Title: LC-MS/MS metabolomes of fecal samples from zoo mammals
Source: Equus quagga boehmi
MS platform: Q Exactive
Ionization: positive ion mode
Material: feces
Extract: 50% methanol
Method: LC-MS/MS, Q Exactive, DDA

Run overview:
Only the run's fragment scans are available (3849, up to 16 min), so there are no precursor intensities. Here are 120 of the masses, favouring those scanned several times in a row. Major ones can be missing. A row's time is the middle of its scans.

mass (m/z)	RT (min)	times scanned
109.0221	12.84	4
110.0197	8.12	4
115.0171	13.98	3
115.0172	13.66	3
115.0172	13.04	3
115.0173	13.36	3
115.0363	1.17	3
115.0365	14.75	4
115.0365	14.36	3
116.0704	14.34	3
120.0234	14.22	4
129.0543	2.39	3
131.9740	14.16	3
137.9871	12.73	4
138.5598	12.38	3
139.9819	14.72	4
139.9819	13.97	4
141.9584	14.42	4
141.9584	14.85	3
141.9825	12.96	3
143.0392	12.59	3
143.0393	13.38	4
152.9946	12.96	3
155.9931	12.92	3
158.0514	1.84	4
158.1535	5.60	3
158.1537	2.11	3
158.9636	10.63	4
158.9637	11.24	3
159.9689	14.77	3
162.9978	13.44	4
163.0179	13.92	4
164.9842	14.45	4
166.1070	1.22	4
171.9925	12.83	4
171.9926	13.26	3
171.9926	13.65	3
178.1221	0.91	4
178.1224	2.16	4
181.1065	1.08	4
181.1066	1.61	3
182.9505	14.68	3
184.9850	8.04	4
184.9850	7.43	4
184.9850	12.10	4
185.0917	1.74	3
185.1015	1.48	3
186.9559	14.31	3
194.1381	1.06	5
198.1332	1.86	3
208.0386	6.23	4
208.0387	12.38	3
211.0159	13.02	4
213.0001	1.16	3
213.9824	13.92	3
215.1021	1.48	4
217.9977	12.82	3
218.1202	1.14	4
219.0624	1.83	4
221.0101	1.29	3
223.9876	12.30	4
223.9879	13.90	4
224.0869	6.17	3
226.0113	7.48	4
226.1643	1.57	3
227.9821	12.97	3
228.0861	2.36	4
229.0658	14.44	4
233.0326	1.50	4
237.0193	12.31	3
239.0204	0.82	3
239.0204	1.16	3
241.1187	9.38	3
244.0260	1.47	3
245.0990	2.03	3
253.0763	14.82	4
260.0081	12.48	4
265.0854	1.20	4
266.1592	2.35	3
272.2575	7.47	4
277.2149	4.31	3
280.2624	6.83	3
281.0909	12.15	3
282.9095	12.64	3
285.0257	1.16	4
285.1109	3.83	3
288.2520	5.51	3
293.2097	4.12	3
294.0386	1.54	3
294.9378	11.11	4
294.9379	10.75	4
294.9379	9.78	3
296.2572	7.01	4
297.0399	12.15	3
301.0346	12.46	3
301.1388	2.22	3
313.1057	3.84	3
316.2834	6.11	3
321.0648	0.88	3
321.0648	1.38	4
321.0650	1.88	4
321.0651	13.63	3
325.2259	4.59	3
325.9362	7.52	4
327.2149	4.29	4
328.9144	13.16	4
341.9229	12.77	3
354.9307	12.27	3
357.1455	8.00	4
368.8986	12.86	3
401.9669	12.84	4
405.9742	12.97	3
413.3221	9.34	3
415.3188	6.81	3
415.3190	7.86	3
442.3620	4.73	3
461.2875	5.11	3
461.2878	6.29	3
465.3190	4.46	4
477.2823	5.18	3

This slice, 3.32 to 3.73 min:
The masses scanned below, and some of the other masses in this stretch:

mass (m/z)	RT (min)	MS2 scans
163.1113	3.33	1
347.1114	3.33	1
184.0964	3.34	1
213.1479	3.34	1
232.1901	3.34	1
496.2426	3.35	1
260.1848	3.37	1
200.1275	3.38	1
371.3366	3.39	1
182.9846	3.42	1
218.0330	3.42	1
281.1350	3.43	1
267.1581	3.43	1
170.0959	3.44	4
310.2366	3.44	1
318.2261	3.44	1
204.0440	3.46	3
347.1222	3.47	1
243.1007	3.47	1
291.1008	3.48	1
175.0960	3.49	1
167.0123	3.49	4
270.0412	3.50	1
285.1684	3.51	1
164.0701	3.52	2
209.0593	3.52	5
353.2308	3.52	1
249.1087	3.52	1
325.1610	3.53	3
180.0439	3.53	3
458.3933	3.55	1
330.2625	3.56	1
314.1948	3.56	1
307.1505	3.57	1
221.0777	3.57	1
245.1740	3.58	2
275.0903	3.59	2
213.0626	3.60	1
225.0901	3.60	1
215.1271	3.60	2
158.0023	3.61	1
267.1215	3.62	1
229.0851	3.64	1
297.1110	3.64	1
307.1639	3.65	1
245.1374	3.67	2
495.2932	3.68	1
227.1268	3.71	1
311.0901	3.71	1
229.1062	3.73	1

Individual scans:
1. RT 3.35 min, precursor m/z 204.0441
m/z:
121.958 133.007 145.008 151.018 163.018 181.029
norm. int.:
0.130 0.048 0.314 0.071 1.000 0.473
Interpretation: Ion formula C14H6NO+; adduct and structure open. May be an in-source fragment.

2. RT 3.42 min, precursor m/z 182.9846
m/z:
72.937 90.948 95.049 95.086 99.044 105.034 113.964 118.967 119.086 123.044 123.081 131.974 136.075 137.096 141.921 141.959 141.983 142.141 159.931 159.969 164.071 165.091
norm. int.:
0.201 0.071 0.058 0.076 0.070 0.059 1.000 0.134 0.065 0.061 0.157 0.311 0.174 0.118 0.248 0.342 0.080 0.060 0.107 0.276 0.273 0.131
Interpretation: Reads as iron adduct ion (FeC5H7N2O2+). This scan alone may not settle the call.

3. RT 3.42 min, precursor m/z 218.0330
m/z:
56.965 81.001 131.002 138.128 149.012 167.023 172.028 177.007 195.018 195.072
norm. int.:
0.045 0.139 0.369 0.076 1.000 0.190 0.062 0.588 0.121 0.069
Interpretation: Likely metal adduct ion.

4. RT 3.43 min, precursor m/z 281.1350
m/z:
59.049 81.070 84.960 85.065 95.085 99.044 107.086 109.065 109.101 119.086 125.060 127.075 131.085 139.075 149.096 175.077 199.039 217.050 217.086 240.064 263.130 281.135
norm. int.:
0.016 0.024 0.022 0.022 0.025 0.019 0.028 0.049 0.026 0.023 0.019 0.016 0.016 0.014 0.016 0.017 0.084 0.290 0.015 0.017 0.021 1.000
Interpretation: By mass alone: 131.085 C10H11+, 127.075 C7H11O2+, 125.060 C7H9O2+, 119.086 C9H11+, 109.101 C8H13+, 109.065 C7H9O+, 107.086 C8H11+, 99.044 C5H7O2+, 95.085 C7H11+, 85.065 C5H9O+, 81.070 C6H9+, 59.049 C3H7O+.

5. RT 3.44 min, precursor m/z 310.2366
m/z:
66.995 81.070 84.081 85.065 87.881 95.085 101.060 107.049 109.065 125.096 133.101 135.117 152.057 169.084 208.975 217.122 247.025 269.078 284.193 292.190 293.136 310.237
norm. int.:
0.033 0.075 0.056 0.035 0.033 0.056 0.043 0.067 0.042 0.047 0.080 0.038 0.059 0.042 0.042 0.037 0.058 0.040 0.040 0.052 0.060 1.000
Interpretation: Ion formula probably C18H32NO3+.
Annotated peaks: 310.237 precursor | 135.117 C10H15+ | 133.101 C10H13+ | 125.096 C8H13O+ | 109.065 C7H9O+ | 107.049 C7H7O+ | 101.060 C5H9O2+ | 95.085 C7H11+ | 85.065 C5H9O+ | 84.081 C5H10N+ | 81.070 C6H9+

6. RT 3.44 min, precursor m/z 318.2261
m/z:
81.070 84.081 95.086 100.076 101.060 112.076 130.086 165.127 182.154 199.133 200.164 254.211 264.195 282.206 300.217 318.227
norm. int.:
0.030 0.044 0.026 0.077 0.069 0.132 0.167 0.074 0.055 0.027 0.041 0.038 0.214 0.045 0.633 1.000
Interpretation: Likely formula C16H31NO5 ([M+H]+, ion C16H32NO5+).
Annotated peaks: 318.227 precursor | 300.217 C16H30NO4+ | 282.206 C16H28NO3+ | 264.195 C16H26NO2+ | 254.211 C15H28NO2+ | 200.164 C11H22NO2+ | 199.133 C11H19O3+ | 182.154 C11H20NO+ | 165.127 C11H17O+ | 130.086 C6H12NO2+ | 112.076 C6H10NO+ | 101.060 C5H9O2+ | 100.076 C5H10NO+ | 95.086 C7H11+ | 84.081 C5H10N+ | 81.070 C6H9+

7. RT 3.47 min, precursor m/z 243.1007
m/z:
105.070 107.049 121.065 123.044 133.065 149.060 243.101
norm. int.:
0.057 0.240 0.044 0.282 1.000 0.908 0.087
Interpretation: [M+H]+ of C15H14O3. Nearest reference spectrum Equol, Oc1ccc(C2COc3cc(O)ccc3C2)cc1; the fit is partial, so an isomer is as likely.
Annotated peaks: 243.101 precursor | 149.060 C9H9O2+ | 133.065 C9H9O+ | 123.044 C7H7O2+ | 121.065 C8H9O+ | 107.049 C7H7O+ | 105.070 C8H9+

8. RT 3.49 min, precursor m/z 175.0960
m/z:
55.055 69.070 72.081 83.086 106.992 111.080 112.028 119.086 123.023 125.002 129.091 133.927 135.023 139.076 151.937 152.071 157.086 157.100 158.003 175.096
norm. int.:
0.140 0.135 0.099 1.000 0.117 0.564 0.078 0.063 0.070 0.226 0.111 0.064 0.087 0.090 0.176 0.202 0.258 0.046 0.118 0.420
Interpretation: Likely formula C8H14O4 ([M+H]+, ion C8H15O4+). This scan alone may not settle the call.
Annotated peaks: 175.096 precursor | 157.086 C8H13O3+ | 139.076 C8H11O2+ | 129.091 C7H13O2+ | 111.080 C7H11O+ | 83.086 C6H11+ | 69.070 C5H9+ | 55.055 C4H7+
Structure candidates for C8H14O4 [M+H]+, most likely first: Suberic acid, O=C(O)CCCCCCC(=O)O 0.25 | other 0.75

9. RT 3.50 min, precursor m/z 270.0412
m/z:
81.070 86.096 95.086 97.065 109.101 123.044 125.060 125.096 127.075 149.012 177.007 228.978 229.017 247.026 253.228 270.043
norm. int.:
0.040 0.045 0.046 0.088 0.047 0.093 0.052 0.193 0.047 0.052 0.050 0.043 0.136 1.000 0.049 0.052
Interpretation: Reads as iron adduct ion (FeC11H15N2ONa+).

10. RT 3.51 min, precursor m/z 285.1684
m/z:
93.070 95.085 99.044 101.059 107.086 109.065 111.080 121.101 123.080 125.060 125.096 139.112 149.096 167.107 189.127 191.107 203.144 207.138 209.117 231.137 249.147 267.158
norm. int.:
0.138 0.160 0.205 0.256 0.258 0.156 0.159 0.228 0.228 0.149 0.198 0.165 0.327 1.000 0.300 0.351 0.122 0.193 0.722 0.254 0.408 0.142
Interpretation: Likely formula C15H24O5 ([M+H]+, ion C15H25O5+).
Annotated peaks: 267.158 C15H23O4+ | 231.137 C15H19O2+ | 209.117 C12H17O3+ | 207.138 C13H19O2+ | 203.144 C14H19O+ | 191.107 C12H15O2+ | 189.127 C13H17O+ | 167.107 C10H15O2+ | 149.096 C10H13O+ | 139.112 C9H15O+ | 125.096 C8H13O+ | 125.060 C7H9O2+ | 123.080 C8H11O+ | 121.101 C9H13+ | 111.080 C7H11O+ | 109.065 C7H9O+ | 107.086 C8H11+ | 101.059 C5H9O2+ | 99.044 C5H7O2+ | 95.085 C7H11+ | 93.070 C7H9+
Structure candidates for C15H24O5 [M+H]+, most likely first: Dihydroartemisinin, CC1CCC2C(C)C(O)OC3OC4(C)CCC1C32OO4 0.36 | other 0.64

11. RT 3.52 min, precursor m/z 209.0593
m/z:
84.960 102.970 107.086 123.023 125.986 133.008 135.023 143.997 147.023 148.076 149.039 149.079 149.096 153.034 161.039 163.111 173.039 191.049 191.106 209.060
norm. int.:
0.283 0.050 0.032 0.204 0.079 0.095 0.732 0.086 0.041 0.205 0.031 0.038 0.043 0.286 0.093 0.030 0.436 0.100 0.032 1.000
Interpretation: Tentative formulas, best first: C14H9O2+ 0.90. Mass differences fit H2O to 191.049, 2 H2O to 173.039.

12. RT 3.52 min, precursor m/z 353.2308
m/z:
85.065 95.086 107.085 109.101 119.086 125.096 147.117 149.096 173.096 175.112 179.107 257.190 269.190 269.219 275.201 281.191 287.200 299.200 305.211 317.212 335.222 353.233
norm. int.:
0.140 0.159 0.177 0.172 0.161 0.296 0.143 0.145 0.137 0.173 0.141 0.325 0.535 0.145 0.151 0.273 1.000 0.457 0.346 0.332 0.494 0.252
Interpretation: Precursor ion composition C20H33O5+; no structure assigned.
Annotated peaks: 353.233 precursor | 335.222 C20H31O4+ | 317.212 C20H29O3+ | 305.211 C19H29O3+ | 299.200 C20H27O2+ | 287.200 C19H27O2+ | 281.191 C20H25O+ | 275.201 C18H27O2+ | 269.190 C19H25O+ | 257.190 C18H25O+ | 179.107 C11H15O2+ | 175.112 C12H15O+ | 173.096 C12H13O+ | 149.096 C10H13O+ | 147.117 C11H15+ | 125.096 C8H13O+ | 119.086 C9H11+ | 109.101 C8H13+ | 107.085 C8H11+ | 95.086 C7H11+ | 85.065 C5H9O+

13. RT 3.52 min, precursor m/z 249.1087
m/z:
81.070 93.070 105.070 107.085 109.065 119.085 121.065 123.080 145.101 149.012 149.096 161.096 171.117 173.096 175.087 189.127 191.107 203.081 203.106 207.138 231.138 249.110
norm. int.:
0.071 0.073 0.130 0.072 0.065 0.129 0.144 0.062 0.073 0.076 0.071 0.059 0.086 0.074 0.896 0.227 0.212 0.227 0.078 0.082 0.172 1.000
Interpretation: Ion formula C12H18NaO4+; adduct and structure open. This ion alone may not settle the call.

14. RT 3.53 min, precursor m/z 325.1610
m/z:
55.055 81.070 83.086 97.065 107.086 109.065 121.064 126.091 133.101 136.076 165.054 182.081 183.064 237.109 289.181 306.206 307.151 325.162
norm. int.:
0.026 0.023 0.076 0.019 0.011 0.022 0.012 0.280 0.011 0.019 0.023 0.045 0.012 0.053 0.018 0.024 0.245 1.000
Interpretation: Ion formula probably C15H26NaO6+.
Annotated peaks: 325.162 precursor | 307.151 C15H24NaO5+ | 237.109 C11H18NaO4+ | 165.054 C9H9O3+ | 133.101 C10H13+ | 121.064 C8H9O+ | 109.065 C7H9O+ | 107.086 C8H11+ | 97.065 C6H9O+ | 83.086 C6H11+ | 81.070 C6H9+ | 55.055 C4H7+

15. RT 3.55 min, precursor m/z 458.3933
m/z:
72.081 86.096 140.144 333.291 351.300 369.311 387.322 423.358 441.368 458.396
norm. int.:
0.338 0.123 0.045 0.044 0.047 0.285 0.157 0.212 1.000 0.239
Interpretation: Ion formula probably C25H52N3O4+.
Annotated peaks: 458.396 precursor | 441.368 C25H49N2O4+ | 423.358 C25H47N2O3+ | 387.322 C21H43N2O4+ | 369.311 C21H41N2O3+ | 140.144 C9H18N+ | 86.096 C5H12N+ | 72.081 C4H10N+

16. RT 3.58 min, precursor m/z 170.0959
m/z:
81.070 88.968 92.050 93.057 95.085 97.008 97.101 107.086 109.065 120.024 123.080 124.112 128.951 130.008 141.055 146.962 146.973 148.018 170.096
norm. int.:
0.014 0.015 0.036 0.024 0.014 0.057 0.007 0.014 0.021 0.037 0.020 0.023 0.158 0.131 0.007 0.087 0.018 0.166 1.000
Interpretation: Ion formula probably C12H12N+.

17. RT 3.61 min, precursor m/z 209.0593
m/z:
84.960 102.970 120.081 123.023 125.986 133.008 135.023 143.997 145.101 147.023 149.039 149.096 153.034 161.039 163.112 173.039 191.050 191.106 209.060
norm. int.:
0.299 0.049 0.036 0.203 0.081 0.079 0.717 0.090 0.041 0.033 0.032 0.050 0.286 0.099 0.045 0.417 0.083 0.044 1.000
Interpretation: Ion formula probably C14H9O2+. May be an in-source fragment.

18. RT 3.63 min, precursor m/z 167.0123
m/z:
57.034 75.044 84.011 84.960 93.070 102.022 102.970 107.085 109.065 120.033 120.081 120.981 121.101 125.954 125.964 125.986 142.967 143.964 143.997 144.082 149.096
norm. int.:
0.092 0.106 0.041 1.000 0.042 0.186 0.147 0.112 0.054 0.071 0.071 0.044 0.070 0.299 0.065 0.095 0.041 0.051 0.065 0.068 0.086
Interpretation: Reads as calcium adduct ion (CaC5H7N2O2+).

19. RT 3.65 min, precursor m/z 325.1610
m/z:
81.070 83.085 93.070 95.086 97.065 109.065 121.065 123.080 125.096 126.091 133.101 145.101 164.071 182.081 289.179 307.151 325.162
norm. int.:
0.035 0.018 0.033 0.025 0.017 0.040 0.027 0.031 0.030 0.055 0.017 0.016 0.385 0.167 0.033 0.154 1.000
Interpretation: Ion formula probably C15H26NaO6+.

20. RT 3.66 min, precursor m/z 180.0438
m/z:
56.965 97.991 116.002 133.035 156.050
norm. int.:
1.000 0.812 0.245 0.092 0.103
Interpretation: Reads as calcium adduct ion (CaC6H10N3O+).

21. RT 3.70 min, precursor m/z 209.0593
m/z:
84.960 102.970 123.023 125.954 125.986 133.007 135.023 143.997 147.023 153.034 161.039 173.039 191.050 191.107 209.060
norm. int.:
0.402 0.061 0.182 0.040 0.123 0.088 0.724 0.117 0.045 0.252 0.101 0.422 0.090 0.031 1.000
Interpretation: Mass differences fit H2O to 191.050, 2 H2O to 173.039.

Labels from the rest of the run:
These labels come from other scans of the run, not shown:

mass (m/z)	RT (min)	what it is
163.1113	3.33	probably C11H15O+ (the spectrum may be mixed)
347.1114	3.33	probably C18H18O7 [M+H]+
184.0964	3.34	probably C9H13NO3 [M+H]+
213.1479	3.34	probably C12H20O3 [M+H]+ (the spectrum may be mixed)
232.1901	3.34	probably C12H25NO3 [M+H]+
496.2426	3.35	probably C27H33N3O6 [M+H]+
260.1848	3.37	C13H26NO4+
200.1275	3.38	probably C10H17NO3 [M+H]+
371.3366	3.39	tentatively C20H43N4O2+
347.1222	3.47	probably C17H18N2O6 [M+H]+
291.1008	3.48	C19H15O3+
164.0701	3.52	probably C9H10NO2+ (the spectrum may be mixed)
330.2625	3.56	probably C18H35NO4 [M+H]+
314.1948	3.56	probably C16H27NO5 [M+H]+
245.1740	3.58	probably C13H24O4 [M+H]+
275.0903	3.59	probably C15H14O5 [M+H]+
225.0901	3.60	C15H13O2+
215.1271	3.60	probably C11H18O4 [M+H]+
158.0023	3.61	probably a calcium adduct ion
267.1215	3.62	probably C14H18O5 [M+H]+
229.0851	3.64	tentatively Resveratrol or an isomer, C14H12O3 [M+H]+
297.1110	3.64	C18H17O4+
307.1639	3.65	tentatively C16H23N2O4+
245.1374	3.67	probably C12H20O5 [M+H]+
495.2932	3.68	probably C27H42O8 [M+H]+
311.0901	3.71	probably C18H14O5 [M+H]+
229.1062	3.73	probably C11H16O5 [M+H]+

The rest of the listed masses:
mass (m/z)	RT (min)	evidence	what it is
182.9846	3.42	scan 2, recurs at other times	probably an iron adduct ion (perhaps background, or a peak's tail)
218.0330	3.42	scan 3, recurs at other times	probably a metal adduct ion (perhaps background, or a peak's tail)
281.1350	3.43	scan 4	unknown
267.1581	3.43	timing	probably [M+H-H2O]+ of the molecule that gives 285.1684 (C15H24O5)
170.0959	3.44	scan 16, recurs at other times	tentatively C12H12N+ (perhaps background, or a peak's tail)
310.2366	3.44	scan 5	tentatively C18H32NO3+
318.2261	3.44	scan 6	probably C16H31NO5 [M+H]+
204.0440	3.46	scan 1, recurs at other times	probably C14H6NO+ (perhaps background, or a peak's tail)
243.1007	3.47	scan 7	tentatively Equol or an isomer, C15H14O3 [M+H]+
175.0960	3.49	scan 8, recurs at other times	probably C8H14O4 [M+H]+ (perhaps background, or a peak's tail)
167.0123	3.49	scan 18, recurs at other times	probably a calcium adduct ion (perhaps background, or a peak's tail)
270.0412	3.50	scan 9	probably an iron adduct ion
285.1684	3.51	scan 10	probably C15H24O5 [M+H]+
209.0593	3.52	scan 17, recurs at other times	tentatively C14H9O2+ (perhaps background, or a peak's tail)
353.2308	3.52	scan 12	C20H33O5+
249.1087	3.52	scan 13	probably C12H18NaO4+
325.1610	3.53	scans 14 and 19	tentatively C15H26NaO6+
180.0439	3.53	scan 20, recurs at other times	probably a calcium adduct ion (perhaps background, or a peak's tail)
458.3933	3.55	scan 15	tentatively C25H52N3O4+
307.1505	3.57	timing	probably [M+Na]+ of the molecule that gives 285.1684 (C15H24O5)
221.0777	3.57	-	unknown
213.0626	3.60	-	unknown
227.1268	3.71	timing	probably [M+H-H2O]+ of the molecule that gives 245.1374 (C12H20O5)

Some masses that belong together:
- At 3.51 min, 3 masses probably come from one molecule, C15H24O5: 285.1684 [M+H]+, 307.1505 [M+Na]+ and 267.1581 [M+H-H2O]+.
- At 3.67 min, 2 masses probably come from one molecule, C12H20O5: 245.1374 [M+H]+ and 227.1268 [M+H-H2O]+.